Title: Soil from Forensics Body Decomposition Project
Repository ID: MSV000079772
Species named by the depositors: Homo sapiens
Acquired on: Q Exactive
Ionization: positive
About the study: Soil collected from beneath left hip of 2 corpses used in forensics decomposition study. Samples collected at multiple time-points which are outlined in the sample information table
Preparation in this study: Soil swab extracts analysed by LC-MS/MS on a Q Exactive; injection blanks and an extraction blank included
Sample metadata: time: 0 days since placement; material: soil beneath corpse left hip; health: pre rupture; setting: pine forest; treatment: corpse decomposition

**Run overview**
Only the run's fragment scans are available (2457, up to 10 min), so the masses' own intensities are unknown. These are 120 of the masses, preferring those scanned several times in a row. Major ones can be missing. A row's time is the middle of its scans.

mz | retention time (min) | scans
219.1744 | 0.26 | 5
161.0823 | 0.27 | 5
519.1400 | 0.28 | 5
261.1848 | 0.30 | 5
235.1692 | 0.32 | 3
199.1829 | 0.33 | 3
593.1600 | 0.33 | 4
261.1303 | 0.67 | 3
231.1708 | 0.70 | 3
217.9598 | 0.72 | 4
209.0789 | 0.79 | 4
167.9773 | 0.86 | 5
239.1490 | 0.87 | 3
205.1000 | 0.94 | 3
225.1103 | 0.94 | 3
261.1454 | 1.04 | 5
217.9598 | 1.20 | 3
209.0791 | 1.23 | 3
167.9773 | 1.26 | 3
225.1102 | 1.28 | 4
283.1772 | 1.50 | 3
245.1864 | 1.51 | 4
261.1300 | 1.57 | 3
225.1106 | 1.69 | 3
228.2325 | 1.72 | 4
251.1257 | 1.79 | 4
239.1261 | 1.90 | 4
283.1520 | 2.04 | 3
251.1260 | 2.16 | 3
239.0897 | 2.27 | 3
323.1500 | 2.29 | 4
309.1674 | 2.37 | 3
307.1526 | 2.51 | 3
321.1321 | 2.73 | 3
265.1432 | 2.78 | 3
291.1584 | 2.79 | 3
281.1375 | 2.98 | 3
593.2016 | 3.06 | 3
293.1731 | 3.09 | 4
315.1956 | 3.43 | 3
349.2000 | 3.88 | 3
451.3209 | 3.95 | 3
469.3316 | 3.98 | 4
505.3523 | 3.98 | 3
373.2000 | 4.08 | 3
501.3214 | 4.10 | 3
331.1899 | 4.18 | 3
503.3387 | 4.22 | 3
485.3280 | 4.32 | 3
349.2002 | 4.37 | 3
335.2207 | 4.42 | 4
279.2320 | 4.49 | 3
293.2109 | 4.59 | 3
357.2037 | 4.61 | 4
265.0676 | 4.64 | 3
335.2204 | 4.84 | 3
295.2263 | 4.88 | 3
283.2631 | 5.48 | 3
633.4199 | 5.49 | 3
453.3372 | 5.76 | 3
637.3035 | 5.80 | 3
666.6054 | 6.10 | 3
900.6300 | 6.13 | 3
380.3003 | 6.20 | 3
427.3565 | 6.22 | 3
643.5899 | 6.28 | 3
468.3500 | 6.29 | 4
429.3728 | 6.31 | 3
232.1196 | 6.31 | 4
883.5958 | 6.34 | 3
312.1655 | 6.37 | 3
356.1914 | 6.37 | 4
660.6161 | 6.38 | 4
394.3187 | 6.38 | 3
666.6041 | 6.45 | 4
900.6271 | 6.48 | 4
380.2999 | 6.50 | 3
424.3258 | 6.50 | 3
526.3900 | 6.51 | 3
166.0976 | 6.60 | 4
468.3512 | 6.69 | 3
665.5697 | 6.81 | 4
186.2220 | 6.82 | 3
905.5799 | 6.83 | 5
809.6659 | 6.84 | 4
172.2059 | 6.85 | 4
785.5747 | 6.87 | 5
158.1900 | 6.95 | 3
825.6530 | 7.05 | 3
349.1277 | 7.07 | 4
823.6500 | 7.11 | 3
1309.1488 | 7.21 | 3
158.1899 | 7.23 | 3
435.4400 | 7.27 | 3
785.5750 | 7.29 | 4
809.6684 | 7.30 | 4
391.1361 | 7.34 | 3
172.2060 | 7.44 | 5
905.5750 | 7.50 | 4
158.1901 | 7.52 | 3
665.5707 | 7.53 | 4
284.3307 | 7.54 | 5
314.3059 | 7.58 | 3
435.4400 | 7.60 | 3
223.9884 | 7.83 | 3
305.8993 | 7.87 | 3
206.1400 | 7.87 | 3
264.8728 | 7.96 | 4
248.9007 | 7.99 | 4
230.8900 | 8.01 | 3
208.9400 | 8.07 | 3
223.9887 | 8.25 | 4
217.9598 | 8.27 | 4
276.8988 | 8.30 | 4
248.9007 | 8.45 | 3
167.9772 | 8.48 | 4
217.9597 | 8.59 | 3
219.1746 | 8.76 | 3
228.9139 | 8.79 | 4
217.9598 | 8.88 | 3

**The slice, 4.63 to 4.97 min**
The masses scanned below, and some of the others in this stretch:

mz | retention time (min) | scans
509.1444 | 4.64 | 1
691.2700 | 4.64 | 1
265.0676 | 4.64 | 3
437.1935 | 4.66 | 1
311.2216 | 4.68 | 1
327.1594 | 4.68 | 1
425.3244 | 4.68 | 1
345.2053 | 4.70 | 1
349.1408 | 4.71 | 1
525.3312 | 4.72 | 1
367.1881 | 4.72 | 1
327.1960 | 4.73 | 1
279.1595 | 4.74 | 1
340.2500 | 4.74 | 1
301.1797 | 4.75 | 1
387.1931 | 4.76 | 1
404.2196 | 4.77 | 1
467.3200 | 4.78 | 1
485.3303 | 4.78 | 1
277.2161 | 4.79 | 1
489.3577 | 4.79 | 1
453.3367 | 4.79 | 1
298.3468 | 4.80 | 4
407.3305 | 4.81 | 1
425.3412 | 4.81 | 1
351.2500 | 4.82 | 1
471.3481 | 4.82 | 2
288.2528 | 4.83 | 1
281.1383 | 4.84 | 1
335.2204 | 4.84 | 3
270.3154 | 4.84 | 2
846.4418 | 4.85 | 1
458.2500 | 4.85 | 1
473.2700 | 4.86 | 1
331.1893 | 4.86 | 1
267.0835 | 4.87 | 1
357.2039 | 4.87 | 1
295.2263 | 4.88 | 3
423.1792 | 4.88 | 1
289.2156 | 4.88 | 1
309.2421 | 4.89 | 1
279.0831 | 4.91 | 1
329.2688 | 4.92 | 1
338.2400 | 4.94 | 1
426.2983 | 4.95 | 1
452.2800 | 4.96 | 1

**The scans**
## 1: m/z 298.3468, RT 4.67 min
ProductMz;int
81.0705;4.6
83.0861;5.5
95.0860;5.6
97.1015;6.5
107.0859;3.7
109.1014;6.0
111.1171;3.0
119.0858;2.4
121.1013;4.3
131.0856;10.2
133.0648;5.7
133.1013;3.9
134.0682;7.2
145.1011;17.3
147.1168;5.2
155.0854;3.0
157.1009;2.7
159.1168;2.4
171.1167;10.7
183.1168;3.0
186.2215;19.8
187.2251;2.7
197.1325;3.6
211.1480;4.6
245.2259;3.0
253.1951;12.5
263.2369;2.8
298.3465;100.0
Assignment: The ion is C20H44N+.

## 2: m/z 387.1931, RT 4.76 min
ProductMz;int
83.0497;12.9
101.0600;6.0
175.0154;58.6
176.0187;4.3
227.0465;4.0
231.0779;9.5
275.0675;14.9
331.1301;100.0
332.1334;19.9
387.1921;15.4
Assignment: Best ion formula, uncertain: C21H27N2O5+. This scan alone may not settle the call. Estimated probability 0.73.
Assigned peaks: 387.1921 precursor | 331.1301 C17H19N2O5+ | 275.0675 C13H11N2O5+ | 231.0779 C12H11N2O3+ | 101.0600 C5H9O2+ | 83.0497 C5H7O+

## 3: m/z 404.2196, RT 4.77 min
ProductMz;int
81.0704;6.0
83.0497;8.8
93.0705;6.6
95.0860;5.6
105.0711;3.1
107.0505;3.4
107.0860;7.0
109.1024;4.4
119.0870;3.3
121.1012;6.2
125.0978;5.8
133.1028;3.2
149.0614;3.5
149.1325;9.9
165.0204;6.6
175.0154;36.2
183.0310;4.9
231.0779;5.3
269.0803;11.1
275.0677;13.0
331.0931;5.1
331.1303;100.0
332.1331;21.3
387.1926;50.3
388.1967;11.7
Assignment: Likely metal adduct ion. Estimated probability 0.57.

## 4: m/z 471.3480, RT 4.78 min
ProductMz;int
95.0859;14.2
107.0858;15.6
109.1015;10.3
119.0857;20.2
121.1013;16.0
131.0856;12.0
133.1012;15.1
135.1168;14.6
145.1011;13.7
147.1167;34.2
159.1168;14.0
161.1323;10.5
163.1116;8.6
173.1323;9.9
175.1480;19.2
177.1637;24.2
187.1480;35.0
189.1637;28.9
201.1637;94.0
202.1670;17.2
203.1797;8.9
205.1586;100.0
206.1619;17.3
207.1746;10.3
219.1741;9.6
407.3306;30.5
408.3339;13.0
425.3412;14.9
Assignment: The ion is C30H47O4+. Estimated probability 1.00. Likely class: Prenol lipids.
Assigned peaks: 425.3412 C29H45O2+ | 407.3306 C29H43O+ | 219.1741 C15H23O+ | 207.1746 C14H23O+ | 205.1586 C14H21O+ | 203.1797 C15H23+ | 201.1637 C15H21+ | 189.1637 C14H21+ | 187.1480 C14H19+ | 177.1637 C13H21+ | 175.1480 C13H19+ | 173.1323 C13H17+ | 163.1116 C11H15O+ | 161.1323 C12H17+ | 159.1168 C12H15+ | 147.1167 C11H15+ | 145.1011 C11H13+ | 135.1168 C10H15+ | 131.0856 C10H11+ | 119.0857 C9H11+ | 109.1015 C8H13+ | 107.0858 C8H11+ | 95.0859 C7H11+

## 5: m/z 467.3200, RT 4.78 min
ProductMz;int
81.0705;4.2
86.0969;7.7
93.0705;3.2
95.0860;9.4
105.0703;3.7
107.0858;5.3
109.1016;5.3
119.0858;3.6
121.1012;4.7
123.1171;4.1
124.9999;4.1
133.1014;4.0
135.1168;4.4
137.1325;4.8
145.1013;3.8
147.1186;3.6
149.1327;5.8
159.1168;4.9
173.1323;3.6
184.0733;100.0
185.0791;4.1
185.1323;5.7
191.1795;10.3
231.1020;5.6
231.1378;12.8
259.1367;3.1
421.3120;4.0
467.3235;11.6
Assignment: Fragments with one fitting formula: 149.1327 C11H17+, 109.1016 C8H13+, 107.0858 C8H11+, 95.0860 C7H11+, 86.0969 C5H12N+. No formula scored well. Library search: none.

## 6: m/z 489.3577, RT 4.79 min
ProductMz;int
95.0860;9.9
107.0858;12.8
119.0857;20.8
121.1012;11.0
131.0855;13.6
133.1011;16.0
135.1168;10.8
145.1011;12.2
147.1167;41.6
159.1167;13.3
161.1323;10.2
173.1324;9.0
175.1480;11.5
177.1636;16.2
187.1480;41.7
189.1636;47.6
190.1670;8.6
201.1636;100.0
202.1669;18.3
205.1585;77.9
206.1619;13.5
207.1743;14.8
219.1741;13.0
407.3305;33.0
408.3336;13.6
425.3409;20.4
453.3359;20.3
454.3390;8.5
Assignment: euscaphic acid, C30H48O5, [M+H]+, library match (level 2). SMILES CC1CCC2(C(=O)O)CCC3(C)C(=CCC4C5(C)CC(O)C(O)C(C)(C)C5CCC43C)C2C1(C)O The isomer arjunic acid (CC1(C)CCC2(C(=O)O)CCC3(C)C(=CCC4C5(C)CC(O)C(O)C(C)(C)C5CCC43C)C2C1O) fits about as well. (Prenol lipids).
Assigned peaks: 425.3409 C29H45O2+ | 407.3305 C29H43O+ | 219.1741 C15H23O+ | 207.1743 C14H23O+ | 205.1585 C14H21O+ | 201.1636 C15H21+ | 189.1636 C14H21+ | 187.1480 C14H19+ | 177.1636 C13H21+ | 175.1480 C13H19+ | 173.1324 C13H17+ | 161.1323 C12H17+ | 159.1167 C12H15+ | 147.1167 C11H15+ | 145.1011 C11H13+ | 135.1168 C10H15+ | 131.0855 C10H11+ | 119.0857 C9H11+ | 107.0858 C8H11+

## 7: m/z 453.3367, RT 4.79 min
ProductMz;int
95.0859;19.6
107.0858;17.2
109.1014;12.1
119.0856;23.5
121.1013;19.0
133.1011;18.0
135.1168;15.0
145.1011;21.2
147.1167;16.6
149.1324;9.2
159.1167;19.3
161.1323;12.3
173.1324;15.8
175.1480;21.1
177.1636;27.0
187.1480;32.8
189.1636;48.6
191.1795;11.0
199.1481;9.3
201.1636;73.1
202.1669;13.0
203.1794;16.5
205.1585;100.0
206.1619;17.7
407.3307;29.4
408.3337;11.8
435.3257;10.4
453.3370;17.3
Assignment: Elutes with scan 6, and the two masses fit one molecule, C30H48O5, as [M+H]+ there and [M+H-2H2O]+ here. That would make the ion C30H45O3+.
Assigned peaks: 453.3370 precursor | 435.3257 C30H43O2+ | 407.3307 C29H43O+ | 205.1585 C14H21O+ | 203.1794 C15H23+ | 201.1636 C15H21+ | 199.1481 C15H19+ | 191.1795 C14H23+ | 189.1636 C14H21+ | 187.1480 C14H19+ | 177.1636 C13H21+ | 175.1480 C13H19+ | 173.1324 C13H17+ | 161.1323 C12H17+ | 159.1167 C12H15+ | 149.1324 C11H17+ | 147.1167 C11H15+ | 145.1011 C11H13+ | 135.1168 C10H15+ | 119.0856 C9H11+ | 109.1014 C8H13+ | 107.0858 C8H11+ | 95.0859 C7H11+

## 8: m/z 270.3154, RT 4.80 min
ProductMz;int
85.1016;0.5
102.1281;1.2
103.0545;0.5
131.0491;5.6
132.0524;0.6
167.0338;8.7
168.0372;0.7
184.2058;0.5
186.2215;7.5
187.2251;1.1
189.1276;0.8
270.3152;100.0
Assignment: Best ion formula, uncertain: C18H40N+.

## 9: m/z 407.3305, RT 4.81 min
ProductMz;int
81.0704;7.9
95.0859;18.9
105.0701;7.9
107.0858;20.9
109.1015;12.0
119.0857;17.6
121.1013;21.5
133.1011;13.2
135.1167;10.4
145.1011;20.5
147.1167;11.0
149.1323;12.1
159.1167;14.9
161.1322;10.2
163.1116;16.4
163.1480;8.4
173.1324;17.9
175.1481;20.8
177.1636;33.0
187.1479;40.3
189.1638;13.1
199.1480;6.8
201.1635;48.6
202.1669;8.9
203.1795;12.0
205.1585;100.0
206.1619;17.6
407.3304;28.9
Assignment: The ion is C29H43O+. Estimated probability 0.97.
Assigned peaks: 407.3304 precursor | 205.1585 C14H21O+ | 203.1795 C15H23+ | 201.1635 C15H21+ | 199.1480 C15H19+ | 189.1638 C14H21+ | 187.1479 C14H19+ | 177.1636 C13H21+ | 175.1481 C13H19+ | 173.1324 C13H17+ | 163.1480 C12H19+ | 163.1116 C11H15O+ | 161.1322 C12H17+ | 159.1167 C12H15+ | 149.1323 C11H17+ | 147.1167 C11H15+ | 145.1011 C11H13+ | 135.1167 C10H15+ | 119.0857 C9H11+ | 109.1015 C8H13+ | 107.0858 C8H11+ | 105.0701 C8H9+ | 95.0859 C7H11+ | 81.0704 C6H9+

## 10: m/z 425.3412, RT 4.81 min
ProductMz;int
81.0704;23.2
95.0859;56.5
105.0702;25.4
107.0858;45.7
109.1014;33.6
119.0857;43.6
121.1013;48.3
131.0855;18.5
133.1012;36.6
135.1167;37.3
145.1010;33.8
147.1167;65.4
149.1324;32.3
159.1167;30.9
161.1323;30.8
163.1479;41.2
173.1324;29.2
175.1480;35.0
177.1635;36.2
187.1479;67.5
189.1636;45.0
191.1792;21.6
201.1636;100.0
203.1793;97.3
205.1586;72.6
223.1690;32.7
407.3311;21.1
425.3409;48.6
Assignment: The ion is C29H45O2+. Estimated probability 0.99. Likely class: Prenol lipids.
Assigned peaks: 425.3409 precursor | 407.3311 C29H43O+ | 223.1690 C14H23O2+ | 205.1586 C14H21O+ | 203.1793 C15H23+ | 201.1636 C15H21+ | 191.1792 C14H23+ | 189.1636 C14H21+ | 187.1479 C14H19+ | 177.1635 C13H21+ | 175.1480 C13H19+ | 173.1324 C13H17+ | 163.1479 C12H19+ | 161.1323 C12H17+ | 159.1167 C12H15+ | 149.1324 C11H17+ | 147.1167 C11H15+ | 145.1010 C11H13+ | 135.1167 C10H15+ | 131.0855 C10H11+ | 119.0857 C9H11+ | 109.1014 C8H13+ | 107.0858 C8H11+ | 105.0702 C8H9+ | 95.0859 C7H11+ | 81.0704 C6H9+

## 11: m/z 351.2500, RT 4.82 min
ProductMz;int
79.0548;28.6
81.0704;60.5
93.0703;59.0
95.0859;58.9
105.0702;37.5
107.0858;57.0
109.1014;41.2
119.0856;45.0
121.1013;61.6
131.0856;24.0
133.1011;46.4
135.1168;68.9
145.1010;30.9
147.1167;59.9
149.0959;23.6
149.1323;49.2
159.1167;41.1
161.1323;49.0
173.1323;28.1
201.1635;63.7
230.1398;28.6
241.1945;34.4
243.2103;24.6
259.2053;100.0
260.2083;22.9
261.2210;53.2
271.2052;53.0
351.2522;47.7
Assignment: Likely formula C21H34O4 ([M+H]+, ion C21H35O4+). Estimated probability 0.83.
Assigned peaks: 351.2522 precursor | 271.2052 C19H27O+ | 261.2210 C18H29O+ | 259.2053 C18H27O+ | 243.2103 C18H27+ | 241.1945 C18H25+ | 201.1635 C15H21+ | 173.1323 C13H17+ | 161.1323 C12H17+ | 159.1167 C12H15+ | 149.1323 C11H17+ | 149.0959 C10H13O+ | 147.1167 C11H15+ | 145.1010 C11H13+ | 135.1168 C10H15+ | 131.0856 C10H11+ | 119.0856 C9H11+ | 109.1014 C8H13+ | 107.0858 C8H11+ | 105.0702 C8H9+ | 95.0859 C7H11+ | 93.0703 C7H9+ | 81.0704 C6H9+ | 79.0548 C6H7+

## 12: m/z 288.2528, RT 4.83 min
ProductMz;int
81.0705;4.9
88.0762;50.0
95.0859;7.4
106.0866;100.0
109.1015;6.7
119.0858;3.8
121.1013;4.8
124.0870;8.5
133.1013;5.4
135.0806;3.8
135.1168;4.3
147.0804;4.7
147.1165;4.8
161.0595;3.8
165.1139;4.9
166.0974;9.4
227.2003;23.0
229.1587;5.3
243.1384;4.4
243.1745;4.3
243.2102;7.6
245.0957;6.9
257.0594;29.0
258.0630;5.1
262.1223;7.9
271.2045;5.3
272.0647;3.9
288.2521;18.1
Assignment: Tentatively Lauryl diethanolamide, CCCCCCCCCCCC(=O)N(CCO)CCO or a related isomer (C16H33NO3, [M+H]+). Estimated probability 0.62.
Assigned peaks: 288.2521 precursor | 227.2003 C14H27O2+ | 147.1165 C11H15+ | 135.1168 C10H15+ | 109.1015 C8H13+ | 106.0866 C4H12NO2+ | 95.0859 C7H11+ | 88.0762 C4H10NO+ | 81.0705 C6H9+

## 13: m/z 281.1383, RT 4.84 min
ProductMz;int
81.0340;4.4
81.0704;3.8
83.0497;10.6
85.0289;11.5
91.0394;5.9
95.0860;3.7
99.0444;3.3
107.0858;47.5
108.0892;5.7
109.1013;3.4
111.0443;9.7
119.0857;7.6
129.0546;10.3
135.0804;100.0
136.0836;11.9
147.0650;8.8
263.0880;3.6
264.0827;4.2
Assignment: The ion is C15H21O5+. Estimated probability 0.99.
Candidates for C15H22O6 [M+H-H2O]+, with the chance of each: 9% Cc1ccc(C2OC(CO)C(O)C(C(O)CO)O2)cc1C | 5% Cc1ccc(C2OCC(O)C(C(O)C(O)CO)O2)c(C)c1 | 86% not listed
Assigned peaks: 147.0650 C6H11O4+ | 135.0804 C9H11O+ | 129.0546 C6H9O3+ | 119.0857 C9H11+ | 111.0443 C6H7O2+ | 107.0858 C8H11+ | 91.0394 C3H7O3+ | 85.0289 C4H5O2+ | 83.0497 C5H7O+ | 81.0340 C5H5O+

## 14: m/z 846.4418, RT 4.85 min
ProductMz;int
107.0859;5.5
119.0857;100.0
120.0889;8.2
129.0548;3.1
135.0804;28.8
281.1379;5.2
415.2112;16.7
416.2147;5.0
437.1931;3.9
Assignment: Fragments with one fitting formula: 119.0857 C9H11+, 107.0859 C8H11+. No formula scored well. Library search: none.

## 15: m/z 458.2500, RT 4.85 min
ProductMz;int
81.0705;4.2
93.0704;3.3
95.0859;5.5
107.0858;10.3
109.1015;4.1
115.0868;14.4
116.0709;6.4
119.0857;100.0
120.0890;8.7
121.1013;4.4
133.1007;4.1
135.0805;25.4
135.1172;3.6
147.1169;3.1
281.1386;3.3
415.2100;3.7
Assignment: Fragments with one fitting formula: 119.0857 C9H11+, 116.0709 C5H10NO2+, 115.0868 C5H11N2O+, 107.0858 C8H11+, 95.0859 C7H11+. Ranked ion formulas (unconfirmed): C21H36N3O8+, score 0.14. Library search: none.

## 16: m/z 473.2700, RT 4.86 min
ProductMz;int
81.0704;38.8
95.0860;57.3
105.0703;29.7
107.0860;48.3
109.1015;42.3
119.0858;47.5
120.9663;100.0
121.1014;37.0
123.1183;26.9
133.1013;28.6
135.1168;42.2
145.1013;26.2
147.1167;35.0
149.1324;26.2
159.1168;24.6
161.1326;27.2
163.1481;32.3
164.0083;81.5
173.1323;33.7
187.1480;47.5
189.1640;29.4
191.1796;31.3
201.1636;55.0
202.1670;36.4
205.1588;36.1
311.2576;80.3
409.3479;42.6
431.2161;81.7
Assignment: Fragments with one fitting formula: 173.1323 C13H17+, 163.1481 C12H19+, 161.1326 C12H17+, 159.1168 C12H15+, 149.1324 C11H17+, 147.1167 C11H15+, 145.1013 C11H13+, 135.1168 C10H15+, 119.0858 C9H11+, 109.1015 C8H13+, 107.0860 C8H11+, 105.0703 C8H9+, 95.0860 C7H11+, 81.0704 C6H9+. No formula scored well. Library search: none.

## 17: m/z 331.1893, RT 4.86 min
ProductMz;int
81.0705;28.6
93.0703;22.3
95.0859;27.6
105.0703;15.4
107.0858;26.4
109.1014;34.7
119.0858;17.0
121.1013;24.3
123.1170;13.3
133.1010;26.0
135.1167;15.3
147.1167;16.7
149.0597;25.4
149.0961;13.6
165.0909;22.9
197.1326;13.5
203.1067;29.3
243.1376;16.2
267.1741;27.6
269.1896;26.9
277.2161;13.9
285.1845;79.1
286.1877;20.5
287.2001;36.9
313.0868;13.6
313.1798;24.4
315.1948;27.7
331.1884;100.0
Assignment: The ion is C20H27O4+. Estimated probability 1.00.
Assigned peaks: 331.1884 precursor | 313.1798 C20H25O3+ | 287.2001 C19H27O2+ | 285.1845 C19H25O2+ | 269.1896 C19H25O+ | 267.1741 C19H23O+ | 243.1376 C16H19O2+ | 203.1067 C13H15O2+ | 197.1326 C15H17+ | 165.0909 C10H13O2+ | 149.0961 C10H13O+ | 149.0597 C9H9O2+ | 147.1167 C11H15+ | 135.1167 C10H15+ | 123.1170 C9H15+ | 119.0858 C9H11+ | 109.1014 C8H13+ | 107.0858 C8H11+ | 105.0703 C8H9+ | 95.0859 C7H11+ | 93.0703 C7H9+ | 81.0705 C6H9+

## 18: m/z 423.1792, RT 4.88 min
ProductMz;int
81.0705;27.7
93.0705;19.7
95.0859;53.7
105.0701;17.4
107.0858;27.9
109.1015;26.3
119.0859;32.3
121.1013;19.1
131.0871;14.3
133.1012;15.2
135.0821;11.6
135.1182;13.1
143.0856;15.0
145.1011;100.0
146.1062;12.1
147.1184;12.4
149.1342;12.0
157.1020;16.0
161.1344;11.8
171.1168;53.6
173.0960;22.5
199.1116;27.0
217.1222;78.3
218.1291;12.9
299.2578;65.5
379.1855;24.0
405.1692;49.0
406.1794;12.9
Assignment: Neutral losses: H2O to 405.1692. Fragments with one fitting formula: 171.1168 C13H15+, 157.1020 C12H13+, 145.1011 C11H13+, 143.0856 C11H11+, 119.0859 C9H11+, 109.1015 C8H13+, 107.0858 C8H11+, 105.0701 C8H9+, 95.0859 C7H11+, 93.0705 C7H9+, 81.0705 C6H9+. No formula scored well. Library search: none.

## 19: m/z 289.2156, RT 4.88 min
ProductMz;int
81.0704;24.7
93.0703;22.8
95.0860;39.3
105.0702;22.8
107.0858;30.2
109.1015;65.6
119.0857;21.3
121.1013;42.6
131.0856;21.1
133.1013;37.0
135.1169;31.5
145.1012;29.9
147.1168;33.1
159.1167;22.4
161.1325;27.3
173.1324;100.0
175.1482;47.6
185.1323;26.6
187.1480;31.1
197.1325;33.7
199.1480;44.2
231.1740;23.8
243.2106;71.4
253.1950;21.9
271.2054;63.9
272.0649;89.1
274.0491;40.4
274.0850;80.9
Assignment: Neutral losses: H2O to 271.2054, 2 H2O to 253.1950, CH2O2 to 243.2106. Fragments with one fitting formula: 173.1324 C13H17+, 161.1325 C12H17+, 159.1167 C12H15+, 147.1168 C11H15+, 145.1012 C11H13+, 135.1169 C10H15+, 131.0856 C10H11+, 119.0857 C9H11+, 109.1015 C8H13+, 107.0858 C8H11+, 105.0702 C8H9+, 95.0860 C7H11+, 93.0703 C7H9+, 81.0704 C6H9+. No formula scored well. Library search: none.

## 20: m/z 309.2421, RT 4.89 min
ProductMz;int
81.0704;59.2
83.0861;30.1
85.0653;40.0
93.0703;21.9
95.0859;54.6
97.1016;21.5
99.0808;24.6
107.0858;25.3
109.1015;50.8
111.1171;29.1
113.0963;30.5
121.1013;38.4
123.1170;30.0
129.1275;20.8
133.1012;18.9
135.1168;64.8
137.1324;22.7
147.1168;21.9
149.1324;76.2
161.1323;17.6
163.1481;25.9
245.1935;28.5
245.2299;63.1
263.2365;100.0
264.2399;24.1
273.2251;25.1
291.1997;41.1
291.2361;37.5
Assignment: The ion is C19H33O3+. Estimated probability 1.00.
Assigned peaks: 263.2365 C18H31O+ | 163.1481 C12H19+ | 161.1323 C12H17+ | 149.1324 C11H17+ | 147.1168 C11H15+ | 137.1324 C10H17+ | 135.1168 C10H15+ | 129.1275 C8H17O+ | 123.1170 C9H15+ | 113.0963 C7H13O+ | 111.1171 C8H15+ | 109.1015 C8H13+ | 107.0858 C8H11+ | 99.0808 C6H11O+ | 97.1016 C7H13+ | 95.0859 C7H11+ | 93.0703 C7H9+ | 85.0653 C5H9O+ | 83.0861 C6H11+ | 81.0704 C6H9+

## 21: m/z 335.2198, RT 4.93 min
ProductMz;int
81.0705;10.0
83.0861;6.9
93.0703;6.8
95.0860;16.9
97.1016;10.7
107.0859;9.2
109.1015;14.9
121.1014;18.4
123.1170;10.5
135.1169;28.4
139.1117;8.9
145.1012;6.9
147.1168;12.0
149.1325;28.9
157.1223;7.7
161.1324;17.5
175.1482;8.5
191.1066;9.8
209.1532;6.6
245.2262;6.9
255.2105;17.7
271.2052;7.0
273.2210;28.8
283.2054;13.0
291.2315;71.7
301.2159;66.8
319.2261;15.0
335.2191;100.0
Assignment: Likely formula C18H32O4 ([M+Na]+, ion C18H32NaO4+). Estimated probability 0.94.
Assigned peaks: 335.2191 precursor | 291.2315 C17H32NaO2+ | 273.2210 C17H30NaO+ | 271.2052 C17H28NaO+ | 209.1532 C13H21O2+ | 175.1482 C13H19+ | 161.1324 C12H17+ | 157.1223 C9H17O2+ | 149.1325 C11H17+ | 147.1168 C11H15+ | 145.1012 C11H13+ | 139.1117 C9H15O+ | 135.1169 C10H15+ | 123.1170 C9H15+ | 109.1015 C8H13+ | 107.0859 C8H11+ | 97.1016 C7H13+ | 95.0860 C7H11+ | 93.0703 C7H9+ | 83.0861 C6H11+ | 81.0705 C6H9+

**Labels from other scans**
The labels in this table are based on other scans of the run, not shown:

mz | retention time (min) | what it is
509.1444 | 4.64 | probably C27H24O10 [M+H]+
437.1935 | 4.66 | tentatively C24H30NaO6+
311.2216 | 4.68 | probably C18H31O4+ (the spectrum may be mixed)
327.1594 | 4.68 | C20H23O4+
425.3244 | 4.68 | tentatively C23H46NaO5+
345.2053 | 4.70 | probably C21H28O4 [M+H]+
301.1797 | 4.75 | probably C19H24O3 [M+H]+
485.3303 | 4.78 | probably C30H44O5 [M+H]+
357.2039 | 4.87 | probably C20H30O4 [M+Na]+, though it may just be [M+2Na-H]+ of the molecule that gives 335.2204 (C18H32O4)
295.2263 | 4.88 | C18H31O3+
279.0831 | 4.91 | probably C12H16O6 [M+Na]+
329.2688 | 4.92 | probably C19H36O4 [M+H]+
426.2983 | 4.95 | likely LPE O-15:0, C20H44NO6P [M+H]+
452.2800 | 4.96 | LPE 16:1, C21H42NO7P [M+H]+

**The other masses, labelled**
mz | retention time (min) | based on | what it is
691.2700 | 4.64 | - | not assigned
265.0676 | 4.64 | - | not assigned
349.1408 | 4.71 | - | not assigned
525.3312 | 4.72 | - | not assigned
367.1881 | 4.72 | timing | probably [M+Na]+ of the molecule that gives 345.2053 (C21H28O4)
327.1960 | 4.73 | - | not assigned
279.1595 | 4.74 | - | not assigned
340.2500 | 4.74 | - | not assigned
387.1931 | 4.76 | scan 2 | tentatively C21H27N2O5+
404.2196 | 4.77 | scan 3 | probably a metal adduct ion
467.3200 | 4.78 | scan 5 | not assigned
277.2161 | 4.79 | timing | probably [M+H-2H2O]+ of the molecule that gives 335.2204 (C18H32O4)
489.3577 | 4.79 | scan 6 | putatively euscaphic acid or an isomer, C30H48O5 [M+H]+
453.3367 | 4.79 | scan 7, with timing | probably [M+H-2H2O]+ of the molecule that gives 489.3577 (putatively euscaphic acid or an isomer)
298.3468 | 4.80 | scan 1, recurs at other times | probably C20H44N+ (perhaps background, or a peak's tail)
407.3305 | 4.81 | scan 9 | C29H43O+
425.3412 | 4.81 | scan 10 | C29H45O2+
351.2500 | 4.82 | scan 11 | probably C21H34O4 [M+H]+
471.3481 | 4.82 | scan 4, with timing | probably [M+H-H2O]+ of the molecule that gives 489.3577 (putatively euscaphic acid or an isomer)
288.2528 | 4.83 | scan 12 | tentatively Lauryl diethanolamide or an isomer, C16H33NO3 [M+H]+, usually a lab contaminant
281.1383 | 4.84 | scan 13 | C15H21O5+
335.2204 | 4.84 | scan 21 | probably C18H32O4 [M+Na]+
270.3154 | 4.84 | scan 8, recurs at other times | tentatively C18H40N+ (perhaps background, or a peak's tail)
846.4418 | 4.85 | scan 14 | not assigned
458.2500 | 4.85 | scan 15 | not assigned
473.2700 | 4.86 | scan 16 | not assigned
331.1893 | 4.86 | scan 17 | C20H27O4+
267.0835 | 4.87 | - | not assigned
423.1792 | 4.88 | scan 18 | not assigned
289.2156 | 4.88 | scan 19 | not assigned
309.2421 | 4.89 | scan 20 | C19H33O3+
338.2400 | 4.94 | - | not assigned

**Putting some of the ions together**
- At 4.70 min, 2 masses probably come from one molecule, C21H28O4: 345.2053 [M+H]+ and 367.1881 [M+Na]+.
- At 4.79 min, 3 masses probably come from one molecule, putatively euscaphic acid or an isomer (C30H48O5): 489.3577 [M+H]+, 471.3481 [M+H-H2O]+ and 453.3367 [M+H-2H2O]+.
- At 4.84 min, 2 masses probably come from one molecule, C18H32O4: 335.2204 [M+Na]+ and 277.2161 [M+H-2H2O]+.